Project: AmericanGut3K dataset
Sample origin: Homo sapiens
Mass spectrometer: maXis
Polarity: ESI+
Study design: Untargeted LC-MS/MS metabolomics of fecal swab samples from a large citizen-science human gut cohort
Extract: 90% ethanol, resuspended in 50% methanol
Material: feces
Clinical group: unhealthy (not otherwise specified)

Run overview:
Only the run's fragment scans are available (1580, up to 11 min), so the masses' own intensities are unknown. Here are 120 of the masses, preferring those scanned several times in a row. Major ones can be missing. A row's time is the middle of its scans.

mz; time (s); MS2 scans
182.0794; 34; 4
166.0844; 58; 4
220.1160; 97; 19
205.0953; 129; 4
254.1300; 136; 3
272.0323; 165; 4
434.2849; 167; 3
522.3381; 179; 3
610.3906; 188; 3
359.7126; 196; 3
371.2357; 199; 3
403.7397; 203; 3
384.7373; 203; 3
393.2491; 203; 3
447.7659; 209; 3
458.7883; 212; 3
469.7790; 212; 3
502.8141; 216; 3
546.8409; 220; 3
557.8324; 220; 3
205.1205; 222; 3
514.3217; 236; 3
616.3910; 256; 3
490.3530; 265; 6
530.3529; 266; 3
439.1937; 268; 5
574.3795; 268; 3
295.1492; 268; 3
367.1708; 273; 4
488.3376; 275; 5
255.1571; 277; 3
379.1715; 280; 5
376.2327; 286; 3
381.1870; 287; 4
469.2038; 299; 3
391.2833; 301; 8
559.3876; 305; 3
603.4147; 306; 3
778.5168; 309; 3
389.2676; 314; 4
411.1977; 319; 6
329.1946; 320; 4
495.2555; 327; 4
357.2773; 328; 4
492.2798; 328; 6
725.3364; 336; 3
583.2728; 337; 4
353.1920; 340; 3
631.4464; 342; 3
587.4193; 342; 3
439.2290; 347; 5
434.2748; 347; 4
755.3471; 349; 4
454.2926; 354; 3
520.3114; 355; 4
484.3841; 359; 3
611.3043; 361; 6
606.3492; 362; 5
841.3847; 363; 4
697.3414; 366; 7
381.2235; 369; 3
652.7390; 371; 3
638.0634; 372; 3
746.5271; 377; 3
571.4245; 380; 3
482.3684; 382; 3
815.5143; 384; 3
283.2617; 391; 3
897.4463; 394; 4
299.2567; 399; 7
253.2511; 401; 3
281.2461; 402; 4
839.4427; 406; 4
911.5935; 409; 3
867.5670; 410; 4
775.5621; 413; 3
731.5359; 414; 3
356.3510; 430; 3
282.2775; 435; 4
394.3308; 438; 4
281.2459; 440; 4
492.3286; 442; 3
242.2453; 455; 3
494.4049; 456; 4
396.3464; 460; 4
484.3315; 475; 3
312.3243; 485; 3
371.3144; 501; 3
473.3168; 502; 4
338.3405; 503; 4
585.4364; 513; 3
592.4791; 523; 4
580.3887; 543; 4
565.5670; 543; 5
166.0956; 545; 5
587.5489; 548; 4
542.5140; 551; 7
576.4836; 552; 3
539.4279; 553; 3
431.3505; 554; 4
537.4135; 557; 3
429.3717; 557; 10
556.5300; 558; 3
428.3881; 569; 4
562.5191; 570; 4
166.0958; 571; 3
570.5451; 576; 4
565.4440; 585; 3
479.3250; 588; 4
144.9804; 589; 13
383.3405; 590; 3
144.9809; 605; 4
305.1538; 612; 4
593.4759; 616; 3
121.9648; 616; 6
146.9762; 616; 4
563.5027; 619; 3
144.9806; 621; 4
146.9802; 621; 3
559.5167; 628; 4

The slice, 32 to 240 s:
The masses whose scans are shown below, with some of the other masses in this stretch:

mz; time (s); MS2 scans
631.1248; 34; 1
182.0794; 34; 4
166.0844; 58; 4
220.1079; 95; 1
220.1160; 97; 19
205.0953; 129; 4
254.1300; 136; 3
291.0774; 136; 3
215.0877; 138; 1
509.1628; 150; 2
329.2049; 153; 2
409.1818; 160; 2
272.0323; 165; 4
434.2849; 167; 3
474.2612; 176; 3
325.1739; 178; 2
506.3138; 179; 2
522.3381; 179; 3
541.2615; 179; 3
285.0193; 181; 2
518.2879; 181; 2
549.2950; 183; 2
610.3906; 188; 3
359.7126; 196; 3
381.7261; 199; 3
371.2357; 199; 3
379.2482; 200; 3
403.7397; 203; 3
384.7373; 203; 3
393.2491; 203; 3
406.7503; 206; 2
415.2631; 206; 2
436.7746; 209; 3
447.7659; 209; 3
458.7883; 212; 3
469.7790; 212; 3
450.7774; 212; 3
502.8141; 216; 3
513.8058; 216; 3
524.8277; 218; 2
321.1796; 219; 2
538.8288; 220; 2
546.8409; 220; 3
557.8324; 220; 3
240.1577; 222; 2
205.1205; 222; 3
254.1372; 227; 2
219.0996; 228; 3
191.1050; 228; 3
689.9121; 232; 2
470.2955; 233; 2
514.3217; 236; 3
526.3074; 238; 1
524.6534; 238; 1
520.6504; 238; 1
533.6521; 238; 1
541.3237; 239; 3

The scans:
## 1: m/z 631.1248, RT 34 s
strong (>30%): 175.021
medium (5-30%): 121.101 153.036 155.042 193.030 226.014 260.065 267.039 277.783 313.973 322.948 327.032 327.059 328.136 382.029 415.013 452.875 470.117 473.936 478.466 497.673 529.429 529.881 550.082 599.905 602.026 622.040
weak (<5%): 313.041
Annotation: Ion formula probably C27H28NaO16+. Estimated probability 0.55.
Peak formulas, by exact mass: m/z 415.013 C15H11O14+; m/z 313.041 C18H10NaO4+; m/z 121.101 C9H13+

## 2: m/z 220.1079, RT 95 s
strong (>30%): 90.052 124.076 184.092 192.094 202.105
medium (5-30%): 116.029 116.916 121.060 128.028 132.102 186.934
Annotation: Small ions: 124.076 C7H10NO+, 90.052 C3H8NO2+.

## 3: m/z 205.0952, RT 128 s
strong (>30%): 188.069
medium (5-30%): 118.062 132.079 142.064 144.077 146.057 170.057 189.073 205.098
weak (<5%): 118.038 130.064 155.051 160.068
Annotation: Tryptophan, C11H12N2O2, [M+H]+, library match (level 2). SMILES NC(Cc1c[nH]c2ccccc12)C(=O)O The isomer O=C(O)CNCc1c[nH]c2ccccc12 fits about as well. (Organoheterocyclic compounds / Indoles and derivatives).
Peak formulas, by exact mass: m/z 188.069 C11H10NO2+ (loss of NH3); m/z 170.057 C11H8NO+ (loss of H2O + NH3); m/z 146.057 C9H8NO+ (loss of C2H5NO); m/z 142.064 C10H8N+ (loss of CH5NO2); m/z 132.079 C9H10N+ (loss of C2H3NO2); m/z 130.064 C9H8N+ (loss of C2H5NO2)

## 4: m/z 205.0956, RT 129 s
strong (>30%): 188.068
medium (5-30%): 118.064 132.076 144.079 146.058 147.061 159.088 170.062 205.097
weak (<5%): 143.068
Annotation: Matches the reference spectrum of Tryptophan. Formula C11H12N2O2, ion [M+H]+, structure NC(Cc1c[nH]c2ccccc12)C(=O)O. The isomer O=C(O)CNCc1c[nH]c2ccccc12 fits about as well. (Organoheterocyclic compounds / Indoles and derivatives).
Peak formulas, by exact mass: m/z 205.097 precursor; m/z 188.068 C11H10NO2+ (loss of NH3); m/z 159.088 C10H11N2+ (loss of CH2O2); m/z 146.058 C9H8NO+ (loss of C2H5NO); m/z 144.079 C10H10N+ (loss of CH3NO2); m/z 118.064 C8H8N+ (loss of C3H5NO2)

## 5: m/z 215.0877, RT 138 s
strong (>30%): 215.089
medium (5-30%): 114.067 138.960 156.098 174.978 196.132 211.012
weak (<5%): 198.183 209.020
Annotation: Ion formula probably C8H16NaO5+. This scan alone may not settle the call.

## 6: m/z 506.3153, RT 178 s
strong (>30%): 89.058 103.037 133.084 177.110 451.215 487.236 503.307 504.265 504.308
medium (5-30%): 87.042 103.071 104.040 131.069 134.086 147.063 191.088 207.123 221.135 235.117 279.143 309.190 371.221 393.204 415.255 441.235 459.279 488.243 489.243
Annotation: C21H48NO12+; most likely C21H44O12 as [M+NH4]+. No structure assigned. Estimated probability 0.93.
Peak formulas, by exact mass: m/z 459.279 C20H43O11+ (loss of CH5NO); m/z 393.204 C18H33O9+; m/z 371.221 C16H35O9+; m/z 235.117 C10H19O6+; m/z 221.135 C10H21O5+; m/z 191.088 C8H15O5+; m/z 177.110 C8H17O4+; m/z 147.063 C6H11O4+; m/z 133.084 C6H13O3+; m/z 131.069 C6H11O3+; m/z 103.037 C4H7O3+; m/z 89.058 C4H9O2+; m/z 87.042 C4H7O2+

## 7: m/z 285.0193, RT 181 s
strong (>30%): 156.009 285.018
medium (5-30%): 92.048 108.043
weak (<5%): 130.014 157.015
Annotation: C10H9ClN4O2S, seen as [M+H]+; assigned to Sulfachloropyridazine, Nc1ccc(S(=O)(=O)Nc2ccc(Cl)nn2)cc1. Estimated probability 0.91. Class: Benzene and substituted derivatives.
Peak formulas, by exact mass: m/z 285.018 precursor; m/z 156.009 C6H6NO2S+ from *S(=O)(=O)c1ccc(N)cc1; m/z 108.043 C6H6NO+; m/z 92.048 C6H6N+ from *c1ccc(N)cc1
Ranked candidates for C10H9ClN4O2S [M+H]+: Sulfachloropyridazine, Nc1ccc(S(=O)(=O)Nc2ccc(Cl)nn2)cc1 (91%); Sulfaclozine, Nc1ccc(S(=O)(=O)Nc2cncc(Cl)n2)cc1 (4%); other (5%)

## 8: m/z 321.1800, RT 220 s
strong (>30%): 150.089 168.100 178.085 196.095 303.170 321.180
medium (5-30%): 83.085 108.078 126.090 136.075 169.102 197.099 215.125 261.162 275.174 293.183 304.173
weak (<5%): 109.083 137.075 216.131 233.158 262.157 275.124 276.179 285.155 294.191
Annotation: C17H25N2O4+; most likely C17H24N2O4 as [M+H]+. No structure assigned. Estimated probability 0.89.
Peak formulas, by exact mass: m/z 321.180 precursor; m/z 303.170 C17H23N2O3+ (loss of H2O); m/z 293.183 C16H25N2O3+ (loss of CO); m/z 275.174 C16H23N2O2+ (loss of CH2O2); m/z 275.124 C16H19O4+ (loss of CH6N2); m/z 215.125 C11H19O4+; m/z 196.095 C10H14NO3+; m/z 178.085 C10H12NO2+; m/z 168.100 C9H14NO2+; m/z 150.089 C9H12NO+; m/z 136.075 C8H10NO+; m/z 126.090 C7H12NO+; m/z 108.078 C7H10N+; m/z 83.085 C6H11+

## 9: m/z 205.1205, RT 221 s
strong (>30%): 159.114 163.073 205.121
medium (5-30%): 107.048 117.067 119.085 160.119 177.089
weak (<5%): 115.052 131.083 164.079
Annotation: C13H18O3, seen as [M+H-H2O]+; assigned to 2-Hydroxyibuprofen, CC(C(=O)O)c1ccc(CC(C)(C)O)cc1. Estimated probability 0.92. Class: Phenylpropanoic acids.
Peak formulas, by exact mass: m/z 205.121 precursor; m/z 177.089 C11H13O2+ (loss of C2H4); m/z 163.073 C10H11O2+ (loss of C3H6); m/z 159.114 C12H15+ (loss of CH2O2); m/z 131.083 C10H11+ (loss of C3H6O2); m/z 119.085 C9H11+ (loss of C4H6O2); m/z 115.052 C9H7+ (loss of C4H10O2); m/z 107.048 C7H7O+ (loss of C6H10O)
Ranked candidates for C13H18O3 [M+H-H2O]+: 2-Hydroxyibuprofen, CC(C(=O)O)c1ccc(CC(C)(C)O)cc1 (92%); 1-Hydroxyibuprofen, CC(C(=O)O)c1ccc(C(O)C(C)C)cc1 (3%); other (5%)

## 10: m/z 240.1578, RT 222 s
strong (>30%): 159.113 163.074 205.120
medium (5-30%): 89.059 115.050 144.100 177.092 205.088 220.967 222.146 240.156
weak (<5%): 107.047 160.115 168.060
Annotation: Appears at about the same time as scan 9, and together they fit one molecule, C13H18O3, as [M+H-H2O]+ there and [M+NH4]+ here. So this ion is probably C13H22NO3+.
Peak formulas, by exact mass: m/z 240.156 precursor; m/z 222.146 C13H20NO2+ (loss of H2O); m/z 205.120 C13H17O2+ (loss of H2O + NH3); m/z 163.074 C10H11O2+; m/z 107.047 C7H7O+

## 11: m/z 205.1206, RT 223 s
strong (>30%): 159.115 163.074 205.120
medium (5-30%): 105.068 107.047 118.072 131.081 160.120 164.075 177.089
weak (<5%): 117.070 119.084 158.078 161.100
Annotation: C13H18O3, seen as [M+H-H2O]+; assigned to 2-Hydroxyibuprofen, CC(C(=O)O)c1ccc(CC(C)(C)O)cc1. Estimated probability 0.90. Class: Phenylpropanoic acids.
Peak formulas, by exact mass: m/z 205.120 precursor; m/z 177.089 C11H13O2+ (loss of C2H4); m/z 163.074 C10H11O2+ (loss of C3H6); m/z 159.115 C12H15+ (loss of CH2O2); m/z 117.070 C9H9+ (loss of C4H8O2); m/z 107.047 C7H7O+ (loss of C6H10O); m/z 105.068 C8H9+
Ranked candidates for C13H18O3 [M+H-H2O]+: 2-Hydroxyibuprofen, CC(C(=O)O)c1ccc(CC(C)(C)O)cc1 (90%); 1-Hydroxyibuprofen, CC(C(=O)O)c1ccc(C(O)C(C)C)cc1 (3%); other (7%)

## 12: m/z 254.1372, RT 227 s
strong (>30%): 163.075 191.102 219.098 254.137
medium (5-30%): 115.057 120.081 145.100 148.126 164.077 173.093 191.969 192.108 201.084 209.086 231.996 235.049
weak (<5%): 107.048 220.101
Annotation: Likely Ibuprofen carboxy acid, CC(Cc1ccc(C(C)C(=O)O)cc1)C(=O)O (C13H16O4, [M+NH4]+). Estimated probability 0.90. Class: Phenylpropanoic acids. This scan alone may not settle the call.
Peak formulas, by exact mass: m/z 254.137 precursor; m/z 219.098 C13H15O3+ (loss of H2O + NH3); m/z 173.093 C12H13O+; m/z 163.075 C10H11O2+ (loss of C3H9NO2); m/z 145.100 C11H13+; m/z 107.048 C7H7O+
Ranked candidates for C13H16O4 [M+NH4]+: Ibuprofen carboxy acid, CC(Cc1ccc(C(C)C(=O)O)cc1)C(=O)O (90%); other (10%)

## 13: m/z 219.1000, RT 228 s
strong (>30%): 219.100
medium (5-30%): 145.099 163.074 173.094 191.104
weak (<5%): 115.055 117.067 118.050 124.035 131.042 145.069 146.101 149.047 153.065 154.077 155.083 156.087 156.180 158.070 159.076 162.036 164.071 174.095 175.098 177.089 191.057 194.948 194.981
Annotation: Elutes with scan 12, and together they fit one molecule, C13H16O4, as [M+NH4]+ there and [M+H-H2O]+ here. The ion is then C13H15O3+.
Peak formulas, by exact mass: m/z 219.100 precursor; m/z 191.104 C12H15O2+ (loss of CO); m/z 177.089 C11H13O2+ (loss of C2H2O); m/z 173.094 C12H13O+ (loss of CH2O2); m/z 163.074 C10H11O2+ (loss of C3H4O); m/z 155.083 C12H11+ (loss of CH2O2 + H2O); m/z 145.099 C11H13+ (loss of C2H2O3); m/z 117.067 C9H9+

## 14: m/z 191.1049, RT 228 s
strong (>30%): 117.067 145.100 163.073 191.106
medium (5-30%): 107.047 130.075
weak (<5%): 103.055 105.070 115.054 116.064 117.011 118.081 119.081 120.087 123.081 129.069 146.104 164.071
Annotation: Composition C12H15O2+; not identified further. May be an in-source fragment. Estimated probability 1.00.
Peak formulas, by exact mass: m/z 191.106 precursor; m/z 163.073 C10H11O2+ (loss of C2H4); m/z 145.100 C11H13+ (loss of CH2O2); m/z 129.069 C10H9+ (loss of C2H6O2); m/z 117.067 C9H9+ (loss of C3H6O2); m/z 115.054 C9H7+ (loss of C3H8O2); m/z 107.047 C7H7O+ (loss of C5H8O); m/z 105.070 C8H9+ (loss of C4H6O2)

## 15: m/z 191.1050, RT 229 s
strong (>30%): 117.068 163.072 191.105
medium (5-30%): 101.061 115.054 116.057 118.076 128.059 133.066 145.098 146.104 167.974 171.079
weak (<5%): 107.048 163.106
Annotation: Composition C12H15O2+; not identified further. May be an in-source fragment. Estimated probability 1.00.
Peak formulas, by exact mass: m/z 191.105 precursor; m/z 163.072 C10H11O2+ (loss of C2H4); m/z 145.098 C11H13+ (loss of CH2O2); m/z 117.068 C9H9+ (loss of C3H6O2); m/z 115.054 C9H7+ (loss of C3H8O2); m/z 107.048 C7H7O+ (loss of C5H8O); m/z 101.061 C5H9O2+ (loss of C7H6)

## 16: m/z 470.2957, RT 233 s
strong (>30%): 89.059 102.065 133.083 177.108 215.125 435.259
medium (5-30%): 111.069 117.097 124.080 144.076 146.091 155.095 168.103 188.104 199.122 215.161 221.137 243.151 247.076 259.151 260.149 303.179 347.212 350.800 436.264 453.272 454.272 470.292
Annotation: Composition C21H44NO10+; not identified further. Estimated probability 0.95.
Peak formulas, by exact mass: m/z 470.292 precursor; m/z 435.259 C21H39O9+ (loss of H2O + NH3); m/z 221.137 C10H21O5+; m/z 215.161 C12H23O3+; m/z 215.125 C11H19O4+; m/z 188.104 C12H14NO+; m/z 133.083 C6H13O3+; m/z 89.059 C4H9O2+

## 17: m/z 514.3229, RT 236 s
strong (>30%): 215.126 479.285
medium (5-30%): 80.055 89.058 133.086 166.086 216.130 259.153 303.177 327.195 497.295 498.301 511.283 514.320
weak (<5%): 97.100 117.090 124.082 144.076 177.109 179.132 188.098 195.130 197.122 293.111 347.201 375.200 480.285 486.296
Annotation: C23H48NO11+; most likely C23H44O11 as [M+NH4]+. No structure assigned. Estimated probability 0.91.
Peak formulas, by exact mass: m/z 514.320 precursor; m/z 497.295 C23H45O11+ (loss of NH3); m/z 479.285 C23H43O10+ (loss of H2O + NH3); m/z 327.195 C14H31O8+; m/z 259.153 C13H23O5+; m/z 215.126 C11H19O4+; m/z 177.109 C8H17O4+; m/z 166.086 C9H12NO2+; m/z 133.086 C6H13O3+; m/z 89.058 C4H9O2+
Ranked candidates for C23H44O11 [M+NH4]+: O=C(O)CCCCCCCC(=O)OCCOCCOCCOCCOCCOCCOCCO (in silico) (20%); other (80%)

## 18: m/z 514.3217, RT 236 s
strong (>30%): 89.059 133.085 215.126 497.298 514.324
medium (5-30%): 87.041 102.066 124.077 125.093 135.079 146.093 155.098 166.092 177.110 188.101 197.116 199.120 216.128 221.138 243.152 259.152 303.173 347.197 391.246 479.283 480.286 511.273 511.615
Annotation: C23H48NO11+; most likely C23H44O11 as [M+NH4]+. No structure assigned. Estimated probability 0.91.
Peak formulas, by exact mass: m/z 479.283 C23H43O10+ (loss of H2O + NH3); m/z 259.152 C13H23O5+; m/z 221.138 C10H21O5+; m/z 215.126 C11H19O4+; m/z 197.116 C11H17O3+; m/z 177.110 C8H17O4+; m/z 135.079 C9H11O+; m/z 133.085 C6H13O3+; m/z 125.093 C8H13O+; m/z 89.059 C4H9O2+; m/z 87.041 C4H7O2+
Ranked candidates for C23H44O11 [M+NH4]+: O=C(O)CCCCCCCC(=O)OCCOCCOCCOCCOCCOCCOCCO (in silico) (20%); other (80%)

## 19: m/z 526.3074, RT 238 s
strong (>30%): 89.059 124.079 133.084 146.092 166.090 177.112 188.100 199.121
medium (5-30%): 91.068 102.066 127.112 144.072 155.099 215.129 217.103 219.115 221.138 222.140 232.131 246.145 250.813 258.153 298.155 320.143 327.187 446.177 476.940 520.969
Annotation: Ion formula probably C29H45NNaO6+. Another ion of the same compound would help confirm this. Estimated probability 0.68.
Peak formulas, by exact mass: m/z 327.187 C19H28NaO3+; m/z 146.092 C8H13NNa+; m/z 127.112 C8H15O+

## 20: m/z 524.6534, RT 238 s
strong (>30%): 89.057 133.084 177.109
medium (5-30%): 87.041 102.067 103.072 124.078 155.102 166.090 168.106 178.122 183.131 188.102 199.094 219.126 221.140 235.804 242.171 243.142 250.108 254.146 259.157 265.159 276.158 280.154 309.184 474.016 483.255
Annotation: Small ions: 89.057 C4H9O2+, 87.041 C4H7O2+. Often a marker: 89.057 (polyethylene glycol unit); isomers are possible.

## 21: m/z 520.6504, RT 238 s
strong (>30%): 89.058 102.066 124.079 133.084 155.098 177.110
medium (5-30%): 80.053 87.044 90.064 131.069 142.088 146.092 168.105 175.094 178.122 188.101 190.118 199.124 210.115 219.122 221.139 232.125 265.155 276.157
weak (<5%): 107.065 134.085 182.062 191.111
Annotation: Small ions: 89.058 C4H9O2+, 87.044 C4H7O2+. Often a marker: 89.058 (polyethylene glycol unit); isomers are possible.

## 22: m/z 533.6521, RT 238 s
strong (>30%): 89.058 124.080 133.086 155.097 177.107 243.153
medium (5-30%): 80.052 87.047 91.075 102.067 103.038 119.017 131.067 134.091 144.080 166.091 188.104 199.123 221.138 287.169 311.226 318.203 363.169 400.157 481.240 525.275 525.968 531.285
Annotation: Small ions: 91.075 C4H11O2+, 89.058 C4H9O2+. Often a marker: 89.058 (polyethylene glycol unit); isomers are possible.

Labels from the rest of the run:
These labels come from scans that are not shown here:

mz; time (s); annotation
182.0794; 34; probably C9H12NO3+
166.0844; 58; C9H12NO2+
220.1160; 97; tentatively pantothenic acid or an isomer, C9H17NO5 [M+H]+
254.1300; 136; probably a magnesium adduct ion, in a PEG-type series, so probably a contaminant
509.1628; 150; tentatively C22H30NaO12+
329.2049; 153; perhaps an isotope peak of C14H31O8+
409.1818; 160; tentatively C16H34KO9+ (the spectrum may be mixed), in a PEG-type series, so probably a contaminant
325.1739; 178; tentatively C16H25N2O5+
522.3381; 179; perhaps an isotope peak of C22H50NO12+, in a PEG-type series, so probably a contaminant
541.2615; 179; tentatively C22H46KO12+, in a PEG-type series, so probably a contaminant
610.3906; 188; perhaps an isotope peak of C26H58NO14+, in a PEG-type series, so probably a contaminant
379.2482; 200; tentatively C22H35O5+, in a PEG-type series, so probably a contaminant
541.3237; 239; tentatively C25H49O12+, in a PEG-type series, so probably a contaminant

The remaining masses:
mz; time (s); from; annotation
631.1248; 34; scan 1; tentatively C27H28NaO16+
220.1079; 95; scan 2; unknown
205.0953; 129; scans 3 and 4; putatively Tryptophan or an isomer, C11H12N2O2 [M+H]+
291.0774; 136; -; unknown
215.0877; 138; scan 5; tentatively C8H16NaO5+
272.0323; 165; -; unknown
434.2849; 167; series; likely an ethoxylated polymer, in a series 44.026 Da apart in neutral mass
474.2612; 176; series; likely an ethoxylated polymer, in a series 44.026 Da apart in neutral mass
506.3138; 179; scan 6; probably C21H44O12 [M+NH4]+
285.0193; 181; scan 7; Sulfachloropyridazine, C10H9ClN4O2S [M+H]+, often an added standard
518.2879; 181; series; likely an ethoxylated polymer, in a series 44.026 Da apart in neutral mass
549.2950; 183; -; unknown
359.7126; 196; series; likely an ethoxylated polymer, in a series 44.026 Da apart in neutral mass
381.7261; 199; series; likely an ethoxylated polymer, in a series 44.026 Da apart in neutral mass
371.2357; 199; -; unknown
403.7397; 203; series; likely an ethoxylated polymer, in a series 44.026 Da apart in neutral mass
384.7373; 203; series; likely an ethoxylated polymer, in a series 44.026 Da apart in neutral mass
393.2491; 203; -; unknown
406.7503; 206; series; likely an ethoxylated polymer, in a series 44.026 Da apart in neutral mass
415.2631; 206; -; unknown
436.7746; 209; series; likely an ethoxylated polymer, in a series 44.026 Da apart in neutral mass
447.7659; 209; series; likely an ethoxylated polymer, in a series 44.026 Da apart in neutral mass
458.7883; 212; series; likely an ethoxylated polymer, in a series 44.026 Da apart in neutral mass
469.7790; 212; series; likely an ethoxylated polymer, in a series 44.026 Da apart in neutral mass
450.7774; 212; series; likely an ethoxylated polymer, in a series 44.026 Da apart in neutral mass
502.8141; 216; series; likely an ethoxylated polymer, in a series 44.026 Da apart in neutral mass
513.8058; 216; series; likely an ethoxylated polymer, in a series 44.026 Da apart in neutral mass
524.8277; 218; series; likely an ethoxylated polymer, in a series 44.026 Da apart in neutral mass
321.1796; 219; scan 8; probably C17H24N2O4 [M+H]+
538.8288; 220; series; likely an ethoxylated polymer, in a series 44.026 Da apart in neutral mass
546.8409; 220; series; likely an ethoxylated polymer, in a series 44.026 Da apart in neutral mass
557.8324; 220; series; likely an ethoxylated polymer, in a series 44.026 Da apart in neutral mass
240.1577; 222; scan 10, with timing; probably [M+NH4]+ of the molecule that gives 205.1205 (2-Hydroxyibuprofen)
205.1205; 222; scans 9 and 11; 2-Hydroxyibuprofen, C13H18O3 [M+H-H2O]+
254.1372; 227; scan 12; likely Ibuprofen carboxy acid, C13H16O4 [M+NH4]+
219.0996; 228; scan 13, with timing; probably [M+H-H2O]+ of the molecule that gives 254.1372 (likely Ibuprofen carboxy acid)
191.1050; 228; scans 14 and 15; C12H15O2+
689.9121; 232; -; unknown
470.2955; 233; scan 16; C21H44NO10+
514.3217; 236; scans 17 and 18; probably C23H44O11 [M+NH4]+
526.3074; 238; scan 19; tentatively C29H45NNaO6+
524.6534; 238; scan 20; unknown
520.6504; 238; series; likely an ethoxylated polymer, in a series 44.026 Da apart in neutral mass
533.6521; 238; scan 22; unknown

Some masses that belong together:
- At 222 s, 2 masses probably come from one molecule, 2-Hydroxyibuprofen (C13H18O3): 205.1205 [M+H-H2O]+ and 240.1577 [M+NH4]+.
- At 227 s, 2 masses probably come from one molecule, likely Ibuprofen carboxy acid (C13H16O4): 254.1372 [M+NH4]+ and 219.0996 [M+H-H2O]+.